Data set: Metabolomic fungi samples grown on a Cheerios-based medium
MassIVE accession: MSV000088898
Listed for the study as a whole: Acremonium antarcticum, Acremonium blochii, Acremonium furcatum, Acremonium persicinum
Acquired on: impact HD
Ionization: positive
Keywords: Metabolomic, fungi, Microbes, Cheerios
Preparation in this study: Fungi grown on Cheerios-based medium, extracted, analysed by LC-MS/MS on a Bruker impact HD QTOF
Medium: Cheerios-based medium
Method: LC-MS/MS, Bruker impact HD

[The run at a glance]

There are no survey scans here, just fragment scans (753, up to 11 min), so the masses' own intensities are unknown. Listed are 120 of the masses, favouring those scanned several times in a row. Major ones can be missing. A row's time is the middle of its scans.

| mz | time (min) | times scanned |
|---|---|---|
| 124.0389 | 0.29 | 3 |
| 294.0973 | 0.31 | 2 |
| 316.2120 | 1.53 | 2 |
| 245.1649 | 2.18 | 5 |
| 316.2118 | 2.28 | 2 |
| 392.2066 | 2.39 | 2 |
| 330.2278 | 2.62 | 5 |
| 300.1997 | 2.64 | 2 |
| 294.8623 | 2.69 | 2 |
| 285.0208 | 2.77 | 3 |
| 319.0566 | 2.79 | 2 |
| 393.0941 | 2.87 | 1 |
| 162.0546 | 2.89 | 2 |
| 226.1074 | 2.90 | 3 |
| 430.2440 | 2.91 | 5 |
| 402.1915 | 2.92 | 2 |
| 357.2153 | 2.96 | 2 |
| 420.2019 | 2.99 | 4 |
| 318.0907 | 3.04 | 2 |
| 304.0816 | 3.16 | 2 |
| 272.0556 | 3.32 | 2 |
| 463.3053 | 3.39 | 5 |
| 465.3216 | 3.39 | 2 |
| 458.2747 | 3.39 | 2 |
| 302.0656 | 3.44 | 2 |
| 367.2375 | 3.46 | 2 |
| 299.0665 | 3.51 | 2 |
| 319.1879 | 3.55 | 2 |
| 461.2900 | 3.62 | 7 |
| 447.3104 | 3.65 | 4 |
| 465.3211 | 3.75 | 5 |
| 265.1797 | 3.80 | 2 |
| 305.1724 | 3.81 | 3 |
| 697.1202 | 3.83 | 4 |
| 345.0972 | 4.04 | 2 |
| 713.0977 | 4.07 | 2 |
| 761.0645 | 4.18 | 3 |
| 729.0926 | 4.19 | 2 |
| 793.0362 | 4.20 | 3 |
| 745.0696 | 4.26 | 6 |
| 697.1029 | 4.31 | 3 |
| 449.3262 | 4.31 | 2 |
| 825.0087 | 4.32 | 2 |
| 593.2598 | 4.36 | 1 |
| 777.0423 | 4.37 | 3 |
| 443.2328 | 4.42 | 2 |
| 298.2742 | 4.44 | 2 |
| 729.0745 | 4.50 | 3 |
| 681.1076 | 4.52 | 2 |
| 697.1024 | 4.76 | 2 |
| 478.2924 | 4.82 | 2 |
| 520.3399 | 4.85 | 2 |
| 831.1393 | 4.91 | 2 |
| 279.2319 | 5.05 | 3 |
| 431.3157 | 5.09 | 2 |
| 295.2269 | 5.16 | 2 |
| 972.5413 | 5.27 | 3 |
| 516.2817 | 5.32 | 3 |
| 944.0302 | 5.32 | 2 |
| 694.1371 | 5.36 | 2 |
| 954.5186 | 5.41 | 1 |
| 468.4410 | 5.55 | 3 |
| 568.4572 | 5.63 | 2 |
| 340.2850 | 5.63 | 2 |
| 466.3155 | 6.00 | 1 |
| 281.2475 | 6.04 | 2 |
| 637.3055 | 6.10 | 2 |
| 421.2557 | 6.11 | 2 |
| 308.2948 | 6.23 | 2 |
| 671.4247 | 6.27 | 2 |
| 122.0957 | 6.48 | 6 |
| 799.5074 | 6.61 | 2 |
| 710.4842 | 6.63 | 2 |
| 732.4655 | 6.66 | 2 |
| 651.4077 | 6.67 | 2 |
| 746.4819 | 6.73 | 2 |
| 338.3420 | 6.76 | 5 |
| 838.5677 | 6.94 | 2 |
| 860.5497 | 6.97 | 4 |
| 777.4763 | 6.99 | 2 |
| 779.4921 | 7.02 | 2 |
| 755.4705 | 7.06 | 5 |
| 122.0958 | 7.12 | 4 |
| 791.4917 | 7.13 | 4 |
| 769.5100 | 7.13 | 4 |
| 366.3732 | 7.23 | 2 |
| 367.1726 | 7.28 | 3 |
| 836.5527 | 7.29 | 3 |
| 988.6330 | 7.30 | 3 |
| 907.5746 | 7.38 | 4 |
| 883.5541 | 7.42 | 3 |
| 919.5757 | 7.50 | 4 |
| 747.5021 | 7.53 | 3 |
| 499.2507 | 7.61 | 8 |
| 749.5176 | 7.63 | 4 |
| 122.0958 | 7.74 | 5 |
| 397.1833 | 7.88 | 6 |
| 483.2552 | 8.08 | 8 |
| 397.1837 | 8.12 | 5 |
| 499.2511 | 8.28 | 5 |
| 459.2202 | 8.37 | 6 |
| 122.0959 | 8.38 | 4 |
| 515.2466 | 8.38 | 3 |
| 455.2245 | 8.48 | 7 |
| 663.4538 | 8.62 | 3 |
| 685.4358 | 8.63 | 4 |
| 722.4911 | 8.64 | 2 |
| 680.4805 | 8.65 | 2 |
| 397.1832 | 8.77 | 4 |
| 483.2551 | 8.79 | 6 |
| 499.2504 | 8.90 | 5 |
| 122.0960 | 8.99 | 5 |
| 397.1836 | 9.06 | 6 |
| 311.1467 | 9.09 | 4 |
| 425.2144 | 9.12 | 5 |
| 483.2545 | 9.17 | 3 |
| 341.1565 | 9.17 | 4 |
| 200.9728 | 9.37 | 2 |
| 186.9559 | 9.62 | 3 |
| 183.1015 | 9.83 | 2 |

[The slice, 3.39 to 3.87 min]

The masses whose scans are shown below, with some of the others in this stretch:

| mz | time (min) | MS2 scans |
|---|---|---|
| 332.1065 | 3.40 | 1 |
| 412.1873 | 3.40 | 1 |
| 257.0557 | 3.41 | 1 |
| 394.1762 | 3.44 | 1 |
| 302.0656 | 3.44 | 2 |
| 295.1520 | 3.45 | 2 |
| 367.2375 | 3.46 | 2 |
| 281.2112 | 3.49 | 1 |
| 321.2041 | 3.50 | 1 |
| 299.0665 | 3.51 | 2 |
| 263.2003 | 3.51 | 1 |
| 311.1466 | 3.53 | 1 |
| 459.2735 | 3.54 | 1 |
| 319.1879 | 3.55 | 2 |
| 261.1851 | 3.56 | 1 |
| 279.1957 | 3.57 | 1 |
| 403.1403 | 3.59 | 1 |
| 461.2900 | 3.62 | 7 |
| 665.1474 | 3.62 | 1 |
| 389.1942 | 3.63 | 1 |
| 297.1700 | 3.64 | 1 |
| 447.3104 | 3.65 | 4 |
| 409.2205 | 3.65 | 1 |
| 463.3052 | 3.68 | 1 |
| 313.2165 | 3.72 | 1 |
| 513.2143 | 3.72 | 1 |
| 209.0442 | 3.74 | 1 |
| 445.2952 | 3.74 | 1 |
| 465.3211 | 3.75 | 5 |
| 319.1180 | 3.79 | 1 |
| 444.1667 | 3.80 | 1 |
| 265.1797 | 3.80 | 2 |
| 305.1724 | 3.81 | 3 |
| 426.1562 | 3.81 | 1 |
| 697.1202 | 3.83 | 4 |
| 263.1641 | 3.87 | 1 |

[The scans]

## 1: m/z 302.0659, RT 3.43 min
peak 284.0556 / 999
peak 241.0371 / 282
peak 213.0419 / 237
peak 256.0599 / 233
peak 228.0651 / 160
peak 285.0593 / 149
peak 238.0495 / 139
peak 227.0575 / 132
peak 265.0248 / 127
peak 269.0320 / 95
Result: Formula only (level 4): C15H11NO6, [M+H]+.
Assigned peaks: 284.0556 = C15H10NO5+ loss of H2O; 256.0599 = C14H10NO4+ loss of CH2O2; 241.0371 = C13H7NO4+•; 238.0495 = C14H8NO3+ loss of CH2O2 + H2O; 228.0651 = C13H10NO3+ loss of C2H2O3; 227.0575 = C13H9NO3+•; 213.0419 = C12H7NO3+•

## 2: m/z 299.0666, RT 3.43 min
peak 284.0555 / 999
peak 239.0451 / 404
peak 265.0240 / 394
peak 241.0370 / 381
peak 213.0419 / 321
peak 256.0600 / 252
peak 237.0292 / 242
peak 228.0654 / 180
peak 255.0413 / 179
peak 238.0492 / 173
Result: Best ion formula, uncertain: C15H11N2O5+. This scan alone may not settle the call. Confidence 0.78.
Ranked candidates for C15H10N2O5 [M+H]+: Carboxyexfoliazone, CC(=O)Nc1cc2nc3cc(C(=O)O)ccc3oc-2cc1=O: 10%; methyl 2-amino-9-formyl-3-oxophenoxazine-1-carboxylate, COC(=O)c1c2nc3c(C=O)cccc3oc-2cc(=O)c1N: 8%; none of these: 82%
Assigned peaks: 256.0600 = C14H10NO4+ loss of HNCO; 241.0370 = C13H7NO4+•; 239.0451 = C13H7N2O3+ loss of C2H4O2; 238.0492 = C14H8NO3+ loss of CH3NO2; 228.0654 = C13H10NO3+ loss of C2HNO2; 213.0419 = C12H7NO3+•

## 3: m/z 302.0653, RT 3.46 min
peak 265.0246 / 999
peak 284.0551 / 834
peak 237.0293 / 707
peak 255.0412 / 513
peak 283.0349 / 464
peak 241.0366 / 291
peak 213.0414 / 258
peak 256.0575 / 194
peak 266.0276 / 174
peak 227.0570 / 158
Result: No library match. Formula: undetermined. Neutral losses: H2O to 284.0551.

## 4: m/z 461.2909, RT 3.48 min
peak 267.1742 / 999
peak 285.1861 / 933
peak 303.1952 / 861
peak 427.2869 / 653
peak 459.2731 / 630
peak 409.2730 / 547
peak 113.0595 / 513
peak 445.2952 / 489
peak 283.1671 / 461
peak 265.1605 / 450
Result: Best ion formula, uncertain: C27H41O6+.

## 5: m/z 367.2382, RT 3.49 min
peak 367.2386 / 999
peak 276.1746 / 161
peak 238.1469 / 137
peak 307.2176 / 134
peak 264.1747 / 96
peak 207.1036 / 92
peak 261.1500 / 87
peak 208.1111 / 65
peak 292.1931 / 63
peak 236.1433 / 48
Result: [M+H]+ of Fumigaclavine C (C23H30N2O2); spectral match. C=CC(C)(C)c1[nH]c2cccc3c2c1CC1C3C(OC(C)=O)C(C)CN1C A positional isomer or stereoisomer could give the same spectrum.
Assigned peaks: 367.2386 = C23H31N2O2+ precursor; 292.1931 = C20H24N2+•; 276.1746 = C20H22N+ loss of C3H9NO2; 264.1747 = C19H22N+ loss of C4H9NO2; 261.1500 = C19H19N+•; 236.1433 = C17H18N+ loss of C6H13NO2; 208.1111 = C15H14N+ loss of C8H17NO2; 207.1036 = C15H13N+•

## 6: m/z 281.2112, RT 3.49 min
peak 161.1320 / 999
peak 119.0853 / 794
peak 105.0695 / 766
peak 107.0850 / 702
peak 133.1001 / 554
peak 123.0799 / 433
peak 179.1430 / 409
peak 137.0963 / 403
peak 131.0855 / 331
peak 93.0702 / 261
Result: Likely formula C17H28O3 ([M+H]+, ion C17H29O3+). Confidence 0.87.
Assigned peaks: 179.1430 = C12H19O+ loss of C5H10O2; 161.1320 = C12H17+ loss of C5H12O3; 137.0963 = C9H13O+ loss of C8H16O2; 133.1001 = C10H13+ loss of C7H16O3; 131.0855 = C10H11+; 119.0853 = C9H11+ loss of C8H18O3; 107.0850 = C8H11+ loss of C9H18O3; 105.0695 = C8H9+ loss of C9H20O3; 93.0702 = C7H9+ loss of C10H20O3

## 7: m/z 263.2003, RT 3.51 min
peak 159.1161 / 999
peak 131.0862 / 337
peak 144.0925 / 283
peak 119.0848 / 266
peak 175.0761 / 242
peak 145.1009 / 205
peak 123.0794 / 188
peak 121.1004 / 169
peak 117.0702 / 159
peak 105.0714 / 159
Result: Appears at about the same time as scan 6, and together they fit one molecule, C17H28O3, as [M+H]+ there and [M+H-H2O]+ here. The ion is then C17H27O2+.
Assigned peaks: 159.1161 = C12H15+ loss of C5H12O2; 145.1009 = C11H13+ loss of C6H14O2; 144.0925 = C11H12+•; 131.0862 = C10H11+ loss of C7H16O2; 121.1004 = C9H13+ loss of C8H14O2; 119.0848 = C9H11+ loss of C8H16O2; 117.0702 = C9H9+ loss of C8H18O2

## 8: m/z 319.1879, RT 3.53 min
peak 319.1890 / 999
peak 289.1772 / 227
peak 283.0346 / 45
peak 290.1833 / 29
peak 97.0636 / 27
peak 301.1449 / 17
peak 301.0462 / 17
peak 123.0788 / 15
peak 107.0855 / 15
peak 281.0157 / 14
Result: Best ion formula, uncertain: C17H28NaO4+. This scan alone may not settle the call. Confidence 0.79.
Assigned peaks: 319.1890 = C17H28NaO4+ precursor; 289.1772 = C16H26NaO3+ loss of CH2O; 107.0855 = C8H11+

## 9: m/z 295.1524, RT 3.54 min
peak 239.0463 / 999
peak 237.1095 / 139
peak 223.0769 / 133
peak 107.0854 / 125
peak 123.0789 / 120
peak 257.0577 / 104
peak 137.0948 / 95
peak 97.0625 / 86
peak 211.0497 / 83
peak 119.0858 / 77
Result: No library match. Formula: undetermined. Low-mass fragments fit 119.0858 C9H11+, 107.0854 C8H11+.

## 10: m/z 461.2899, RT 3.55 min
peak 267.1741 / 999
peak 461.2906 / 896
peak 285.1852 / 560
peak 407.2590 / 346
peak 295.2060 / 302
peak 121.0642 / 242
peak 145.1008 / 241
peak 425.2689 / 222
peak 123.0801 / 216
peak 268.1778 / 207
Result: Composition C27H41O6+; not identified further. Confidence 0.99.
Assigned peaks: 461.2906 = C27H41O6+ precursor; 425.2689 = C27H37O4+ loss of 2 H2O; 295.2060 = C21H27O+ loss of C6H14O5; 285.1852 = C19H25O2+ loss of C8H16O4; 267.1741 = C19H23O+ loss of C8H18O5; 145.1008 = C11H13+; 121.0642 = C8H9O+

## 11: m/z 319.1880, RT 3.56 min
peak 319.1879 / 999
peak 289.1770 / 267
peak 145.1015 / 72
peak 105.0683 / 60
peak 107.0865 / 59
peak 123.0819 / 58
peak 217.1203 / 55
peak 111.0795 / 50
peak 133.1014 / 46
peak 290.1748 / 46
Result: Best ion formula, uncertain: C17H28NaO4+. Confidence 0.80.
Assigned peaks: 319.1879 = C17H28NaO4+ precursor; 289.1770 = C16H26NaO3+ loss of CH2O; 217.1203 = C12H18NaO2+ loss of C5H10O2; 145.1015 = C11H13+; 133.1014 = C10H13+ loss of C7H15NaO4; 111.0795 = C7H11O+

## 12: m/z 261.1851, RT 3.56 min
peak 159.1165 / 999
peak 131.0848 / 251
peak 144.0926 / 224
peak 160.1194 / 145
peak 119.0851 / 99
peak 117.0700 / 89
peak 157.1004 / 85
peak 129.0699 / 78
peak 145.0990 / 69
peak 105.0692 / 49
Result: Composition C17H25O2+; not identified further. Confidence 1.00.
Assigned peaks: 159.1165 = C12H15+ loss of C5H10O2; 157.1004 = C12H13+ loss of C5H12O2; 144.0926 = C11H12+•; 131.0848 = C10H11+ loss of C7H14O2; 129.0699 = C10H9+ loss of C7H16O2; 119.0851 = C9H11+ loss of C8H14O2; 117.0700 = C9H9+ loss of C8H16O2; 105.0692 = C8H9+ loss of C9H16O2

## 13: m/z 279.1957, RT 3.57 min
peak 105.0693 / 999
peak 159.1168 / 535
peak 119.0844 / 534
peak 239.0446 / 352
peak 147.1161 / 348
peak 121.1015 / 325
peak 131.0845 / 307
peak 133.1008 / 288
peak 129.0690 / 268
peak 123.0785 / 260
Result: Composition C17H27O3+; not identified further. Confidence 1.00.
Assigned peaks: 159.1168 = C12H15+ loss of C5H12O3; 147.1161 = C11H15+ loss of C6H12O3; 133.1008 = C10H13+ loss of C7H14O3; 131.0845 = C10H11+ loss of C7H16O3; 129.0690 = C10H9+; 121.1015 = C9H13+ loss of C8H14O3; 119.0844 = C9H11+ loss of C8H16O3; 105.0693 = C8H9+ loss of C9H18O3

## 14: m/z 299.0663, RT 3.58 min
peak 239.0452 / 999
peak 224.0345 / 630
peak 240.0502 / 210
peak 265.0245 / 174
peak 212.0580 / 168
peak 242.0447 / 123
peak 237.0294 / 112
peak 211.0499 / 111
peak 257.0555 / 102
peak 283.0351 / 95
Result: Best ion formula, uncertain: C15H11N2O5+. Confidence 0.80.
Ranked candidates for C15H10N2O5 [M+H]+: Carboxyexfoliazone, CC(=O)Nc1cc2nc3cc(C(=O)O)ccc3oc-2cc1=O: 14%; methyl 2-amino-9-formyl-3-oxophenoxazine-1-carboxylate, COC(=O)c1c2nc3c(C=O)cccc3oc-2cc(=O)c1N: 11%; none of these: 75%
Assigned peaks: 257.0555 = C13H9N2O4+ loss of C2H2O; 242.0447 = C13H8NO4+ loss of C2H3NO; 239.0452 = C13H7N2O3+ loss of C2H4O2; 212.0580 = C12H8N2O2+•; 211.0499 = C12H7N2O2+ loss of C3H4O3

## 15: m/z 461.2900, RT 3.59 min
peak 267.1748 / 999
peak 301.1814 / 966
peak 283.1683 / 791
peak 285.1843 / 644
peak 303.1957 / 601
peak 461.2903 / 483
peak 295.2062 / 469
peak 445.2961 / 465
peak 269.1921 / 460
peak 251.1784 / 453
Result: Composition C27H41O6+; not identified further.

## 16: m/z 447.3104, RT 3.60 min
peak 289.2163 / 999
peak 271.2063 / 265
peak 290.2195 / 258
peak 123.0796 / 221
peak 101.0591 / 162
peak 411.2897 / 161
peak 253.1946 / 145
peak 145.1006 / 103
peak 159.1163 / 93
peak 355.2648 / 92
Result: Composition C27H43O5+; not identified further. Confidence 0.99.
Assigned peaks: 411.2897 = C27H39O3+ loss of 2 H2O; 289.2163 = C19H29O2+ loss of C8H14O3; 253.1946 = C19H25+ loss of C8H18O5; 159.1163 = C12H15+; 145.1006 = C11H13+; 101.0591 = C5H9O2+

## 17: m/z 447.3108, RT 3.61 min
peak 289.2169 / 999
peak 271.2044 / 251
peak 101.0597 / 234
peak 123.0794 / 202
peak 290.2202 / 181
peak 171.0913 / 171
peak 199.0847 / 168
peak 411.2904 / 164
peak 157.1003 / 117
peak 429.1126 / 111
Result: Composition C27H43O5+; not identified further.

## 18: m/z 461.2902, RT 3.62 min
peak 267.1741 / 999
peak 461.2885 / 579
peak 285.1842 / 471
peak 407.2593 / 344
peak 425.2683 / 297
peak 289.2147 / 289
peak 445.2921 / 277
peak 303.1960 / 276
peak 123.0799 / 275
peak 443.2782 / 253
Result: Composition C27H41O6+; not identified further. Confidence 0.99.
Assigned peaks: 461.2885 = C27H41O6+ precursor; 443.2782 = C27H39O5+ loss of H2O; 425.2683 = C27H37O4+ loss of 2 H2O; 289.2147 = C19H29O2+ loss of C8H12O4; 285.1842 = C19H25O2+ loss of C8H16O4; 267.1741 = C19H23O+ loss of C8H18O5

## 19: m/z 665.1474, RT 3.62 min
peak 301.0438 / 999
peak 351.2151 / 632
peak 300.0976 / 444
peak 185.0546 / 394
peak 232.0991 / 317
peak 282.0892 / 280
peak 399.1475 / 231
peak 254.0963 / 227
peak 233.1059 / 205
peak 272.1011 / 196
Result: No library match. Formula: undetermined.

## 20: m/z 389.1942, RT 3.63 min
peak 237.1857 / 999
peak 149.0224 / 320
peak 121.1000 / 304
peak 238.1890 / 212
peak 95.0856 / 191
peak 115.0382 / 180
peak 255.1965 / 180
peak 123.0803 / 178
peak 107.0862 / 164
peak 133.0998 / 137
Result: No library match. Formula: undetermined. Low-mass fragments fit 115.0382 C5H7O3+, 95.0856 C7H11+.

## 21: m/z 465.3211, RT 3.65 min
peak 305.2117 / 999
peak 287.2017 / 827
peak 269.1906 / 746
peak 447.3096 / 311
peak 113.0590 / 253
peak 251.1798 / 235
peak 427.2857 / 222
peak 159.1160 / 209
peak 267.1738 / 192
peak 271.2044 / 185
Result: Likely formula C27H44O6 ([M+H]+, ion C27H45O6+).

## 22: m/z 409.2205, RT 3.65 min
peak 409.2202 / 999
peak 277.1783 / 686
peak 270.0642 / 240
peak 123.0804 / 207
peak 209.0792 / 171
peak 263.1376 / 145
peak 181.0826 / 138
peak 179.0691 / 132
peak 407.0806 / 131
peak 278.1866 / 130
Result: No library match. Formula: undetermined. Neutral losses: C5H8O4 to 277.1783.

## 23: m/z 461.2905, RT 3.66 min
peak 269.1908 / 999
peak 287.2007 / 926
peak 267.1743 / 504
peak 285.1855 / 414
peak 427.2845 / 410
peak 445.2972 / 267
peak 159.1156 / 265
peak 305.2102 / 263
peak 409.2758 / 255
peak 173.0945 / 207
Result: Best ion formula, uncertain: C27H41O6+. Confidence 0.70.
Assigned peaks: 305.2102 = C19H29O3+ loss of C8H12O3; 287.2007 = C19H27O2+ loss of C8H14O4; 267.1743 = C19H23O+ loss of C8H18O5; 159.1156 = C12H15+

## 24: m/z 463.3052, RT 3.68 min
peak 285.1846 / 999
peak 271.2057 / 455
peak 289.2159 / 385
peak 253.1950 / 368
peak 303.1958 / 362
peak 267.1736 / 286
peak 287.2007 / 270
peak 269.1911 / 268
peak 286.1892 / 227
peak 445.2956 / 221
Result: Likely formula C27H42O6 ([M+H]+, ion C27H43O6+). Confidence 0.82.
Assigned peaks: 303.1958 = C19H27O3+ loss of C8H16O3; 289.2159 = C19H29O2+ loss of C8H14O4; 287.2007 = C19H27O2+ loss of C8H16O4; 285.1846 = C19H25O2+ loss of C8H18O4; 271.2057 = C19H27O+ loss of C8H16O5; 253.1950 = C19H25+

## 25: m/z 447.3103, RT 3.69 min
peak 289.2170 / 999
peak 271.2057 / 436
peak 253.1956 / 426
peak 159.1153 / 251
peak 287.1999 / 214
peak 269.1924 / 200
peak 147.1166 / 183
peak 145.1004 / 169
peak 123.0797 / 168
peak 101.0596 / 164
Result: Composition C27H43O5+; not identified further.

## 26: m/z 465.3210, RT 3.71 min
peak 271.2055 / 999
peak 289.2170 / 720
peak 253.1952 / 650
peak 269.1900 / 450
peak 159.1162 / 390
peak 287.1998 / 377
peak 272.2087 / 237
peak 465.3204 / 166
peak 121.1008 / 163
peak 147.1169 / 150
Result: Best ion formula, uncertain: C27H45O6+. Confidence 0.69.
Assigned peaks: 465.3204 = C27H45O6+ precursor; 287.1998 = C19H27O2+ loss of C8H18O4; 271.2055 = C19H27O+ loss of C8H18O5; 253.1952 = C19H25+; 159.1162 = C12H15+; 147.1169 = C11H15+; 121.1008 = C9H13+

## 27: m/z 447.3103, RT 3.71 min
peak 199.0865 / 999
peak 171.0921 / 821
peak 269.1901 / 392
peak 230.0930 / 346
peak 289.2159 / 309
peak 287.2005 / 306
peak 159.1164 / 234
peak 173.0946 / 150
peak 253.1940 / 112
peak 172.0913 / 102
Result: Best ion formula, uncertain: C27H43O5+.

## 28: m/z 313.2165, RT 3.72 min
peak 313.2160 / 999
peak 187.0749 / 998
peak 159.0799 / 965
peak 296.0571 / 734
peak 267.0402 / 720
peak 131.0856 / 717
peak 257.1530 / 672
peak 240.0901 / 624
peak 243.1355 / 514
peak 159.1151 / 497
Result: Composition C21H29O2+; not identified further.

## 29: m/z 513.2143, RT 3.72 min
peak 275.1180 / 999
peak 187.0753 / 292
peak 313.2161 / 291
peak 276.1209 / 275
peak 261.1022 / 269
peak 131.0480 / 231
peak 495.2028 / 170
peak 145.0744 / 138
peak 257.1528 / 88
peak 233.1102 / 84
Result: Likely formula C29H28N4O5 ([M+H]+, ion C29H29N4O5+). Confidence 0.91.
Assigned peaks: 495.2028 = C29H27N4O4+ loss of H2O; 275.1180 = C18H15N2O+; 261.1022 = C17H13N2O+; 257.1528 = C17H21O2+; 187.0753 = C12H11O2+; 131.0480 = C9H7O+

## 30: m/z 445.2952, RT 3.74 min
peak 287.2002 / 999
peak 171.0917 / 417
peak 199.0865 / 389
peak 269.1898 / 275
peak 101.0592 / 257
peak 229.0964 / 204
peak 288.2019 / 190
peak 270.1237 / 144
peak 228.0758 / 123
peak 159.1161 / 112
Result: Elutes with scan 24, and together they fit one molecule, C27H42O6, as [M+H]+ there and [M+H-H2O]+ here. That would make the ion C27H41O5+.
Assigned peaks: 287.2002 = C19H27O2+ loss of C8H14O3; 270.1237 = C17H18O3+•; 269.1898 = C19H25O+ loss of C8H16O4; 159.1161 = C12H15+; 101.0592 = C5H9O2+

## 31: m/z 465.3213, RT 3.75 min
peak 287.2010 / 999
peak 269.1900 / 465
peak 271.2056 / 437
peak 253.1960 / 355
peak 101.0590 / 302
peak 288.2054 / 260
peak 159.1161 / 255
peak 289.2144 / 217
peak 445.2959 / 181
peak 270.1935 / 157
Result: Best ion formula, uncertain: C27H45O6+.

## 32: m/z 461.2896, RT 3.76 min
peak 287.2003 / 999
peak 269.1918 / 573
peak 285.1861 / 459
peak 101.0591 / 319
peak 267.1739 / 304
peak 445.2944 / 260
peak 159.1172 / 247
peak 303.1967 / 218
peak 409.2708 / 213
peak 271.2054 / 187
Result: Composition C27H41O6+; not identified further. Confidence 0.97.
Ranked candidates for C27H40O6 [M+H]+: C=C1COC2(OC3CC4C5CC=C6CC(O)CC(O)C6(C)C5CCC4(C)C3C2C)C(O)C1O: 14%; CC1COC2(OC3CC4C5CC(=O)C6CC(O)C(O)CC6(C)C5CCC4(C)C3C2C)C(=O)C1: 6%; none of these: 80%
Assigned peaks: 287.2003 = C19H27O2+ loss of C8H14O4; 271.2054 = C19H27O+ loss of C8H14O5; 267.1739 = C19H23O+ loss of C8H18O5; 159.1172 = C12H15+; 101.0591 = C5H9O2+

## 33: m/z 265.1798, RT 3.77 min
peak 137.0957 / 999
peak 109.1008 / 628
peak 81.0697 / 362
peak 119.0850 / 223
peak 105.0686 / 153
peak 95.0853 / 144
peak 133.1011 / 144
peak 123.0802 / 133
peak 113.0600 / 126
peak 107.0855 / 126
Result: Composition C16H25O3+; not identified further. Confidence 0.99.
Assigned peaks: 137.0957 = C9H13O+ loss of C7H12O2; 133.1011 = C10H13+ loss of C6H12O3; 119.0850 = C9H11+ loss of C7H14O3; 113.0600 = C6H9O2+ loss of C10H16O; 109.1008 = C8H13+ loss of C8H12O3; 107.0855 = C8H11+ loss of C8H14O3; 95.0853 = C7H11+ loss of C9H14O3; 81.0697 = C6H9+ loss of C10H16O3

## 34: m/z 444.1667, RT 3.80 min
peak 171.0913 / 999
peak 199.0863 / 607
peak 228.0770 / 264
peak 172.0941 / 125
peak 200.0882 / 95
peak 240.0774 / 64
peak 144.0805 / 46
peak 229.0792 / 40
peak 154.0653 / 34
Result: Likely formula C24H21N5O4 ([M+H]+, ion C24H22N5O4+). Confidence 0.93. Likely class: Diazanaphthalenes.
Assigned peaks: 228.0770 = C12H10N3O2+; 199.0863 = C12H11N2O+; 171.0913 = C11H11N2+; 144.0805 = C10H10N+

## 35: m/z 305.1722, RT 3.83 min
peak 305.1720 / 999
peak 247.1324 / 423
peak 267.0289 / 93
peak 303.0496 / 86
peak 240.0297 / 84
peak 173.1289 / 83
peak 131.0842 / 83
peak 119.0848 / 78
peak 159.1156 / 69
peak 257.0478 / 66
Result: Best ion formula, uncertain: C16H26NaO4+.

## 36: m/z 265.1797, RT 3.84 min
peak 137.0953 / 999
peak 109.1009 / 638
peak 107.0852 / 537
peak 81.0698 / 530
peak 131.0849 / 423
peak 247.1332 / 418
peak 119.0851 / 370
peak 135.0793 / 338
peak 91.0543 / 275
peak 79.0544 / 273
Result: Likely formula C16H24O3 ([M+H]+, ion C16H25O3+). Confidence 0.82.
Assigned peaks: 137.0953 = C9H13O+ loss of C7H12O2; 135.0793 = C9H11O+ loss of C7H14O2; 131.0849 = C10H11+ loss of C6H14O3; 119.0851 = C9H11+ loss of C7H14O3; 109.1009 = C8H13+ loss of C8H12O3; 107.0852 = C8H11+ loss of C8H14O3; 91.0543 = C7H7+ loss of C9H18O3; 81.0698 = C6H9+ loss of C10H16O3; 79.0544 = C6H7+ loss of C10H18O3

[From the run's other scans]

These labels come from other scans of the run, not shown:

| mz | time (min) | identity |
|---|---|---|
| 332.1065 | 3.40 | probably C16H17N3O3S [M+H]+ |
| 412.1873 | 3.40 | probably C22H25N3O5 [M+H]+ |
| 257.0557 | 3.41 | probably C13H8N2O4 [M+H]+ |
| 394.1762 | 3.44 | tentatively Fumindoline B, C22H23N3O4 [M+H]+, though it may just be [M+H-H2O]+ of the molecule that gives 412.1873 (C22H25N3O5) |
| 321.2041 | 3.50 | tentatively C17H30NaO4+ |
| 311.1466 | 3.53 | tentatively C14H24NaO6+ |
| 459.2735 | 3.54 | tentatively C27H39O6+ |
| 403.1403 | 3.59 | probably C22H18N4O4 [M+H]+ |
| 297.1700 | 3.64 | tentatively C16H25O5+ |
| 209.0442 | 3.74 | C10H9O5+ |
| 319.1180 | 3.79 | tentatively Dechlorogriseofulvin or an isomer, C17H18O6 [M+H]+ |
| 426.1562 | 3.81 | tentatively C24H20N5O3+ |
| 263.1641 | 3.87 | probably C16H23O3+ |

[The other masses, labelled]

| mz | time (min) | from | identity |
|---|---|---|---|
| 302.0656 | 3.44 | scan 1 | probably C15H11NO6 [M+H]+ |
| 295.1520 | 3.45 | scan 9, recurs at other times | unlabelled (perhaps background, or a peak's tail) |
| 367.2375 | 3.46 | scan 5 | putatively Fumigaclavine C, C23H30N2O2 [M+H]+ |
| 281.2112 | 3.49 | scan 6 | probably C17H28O3 [M+H]+ |
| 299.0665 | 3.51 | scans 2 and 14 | tentatively C15H11N2O5+ |
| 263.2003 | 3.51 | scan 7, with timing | probably [M+H-H2O]+ of the molecule that gives 281.2112 (C17H28O3) |
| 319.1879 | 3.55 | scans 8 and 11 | tentatively C17H28NaO4+ |
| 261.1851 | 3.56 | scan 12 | C17H25O2+ |
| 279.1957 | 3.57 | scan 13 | C17H27O3+ |
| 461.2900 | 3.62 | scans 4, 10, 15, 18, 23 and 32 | tentatively C27H41O6+ |
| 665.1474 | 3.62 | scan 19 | unlabelled |
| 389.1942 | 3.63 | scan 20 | unlabelled |
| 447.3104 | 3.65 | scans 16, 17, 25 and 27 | C27H43O5+ |
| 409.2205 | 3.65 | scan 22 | unlabelled |
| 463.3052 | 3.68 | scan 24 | probably C27H42O6 [M+H]+ |
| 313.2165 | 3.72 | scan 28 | probably C21H29O2+ |
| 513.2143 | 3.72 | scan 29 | probably C29H28N4O5 [M+H]+ |
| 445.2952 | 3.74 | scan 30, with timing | probably [M+H-H2O]+ of the molecule that gives 463.3052 (C27H42O6) |
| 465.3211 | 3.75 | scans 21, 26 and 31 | probably C27H44O6 [M+H]+ |
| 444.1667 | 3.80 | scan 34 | probably C24H21N5O4 [M+H]+ |
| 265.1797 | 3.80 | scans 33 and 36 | probably C16H24O3 [M+H]+ |
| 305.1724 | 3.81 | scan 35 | tentatively C16H26NaO4+ |
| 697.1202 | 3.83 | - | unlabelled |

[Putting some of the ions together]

- At 3.49 min, 2 masses probably come from one molecule, C17H28O3: 281.2112 [M+H]+ and 263.2003 [M+H-H2O]+.
- At 3.68 min, 2 masses probably come from one molecule, C27H42O6: 463.3052 [M+H]+ and 445.2952 [M+H-H2O]+.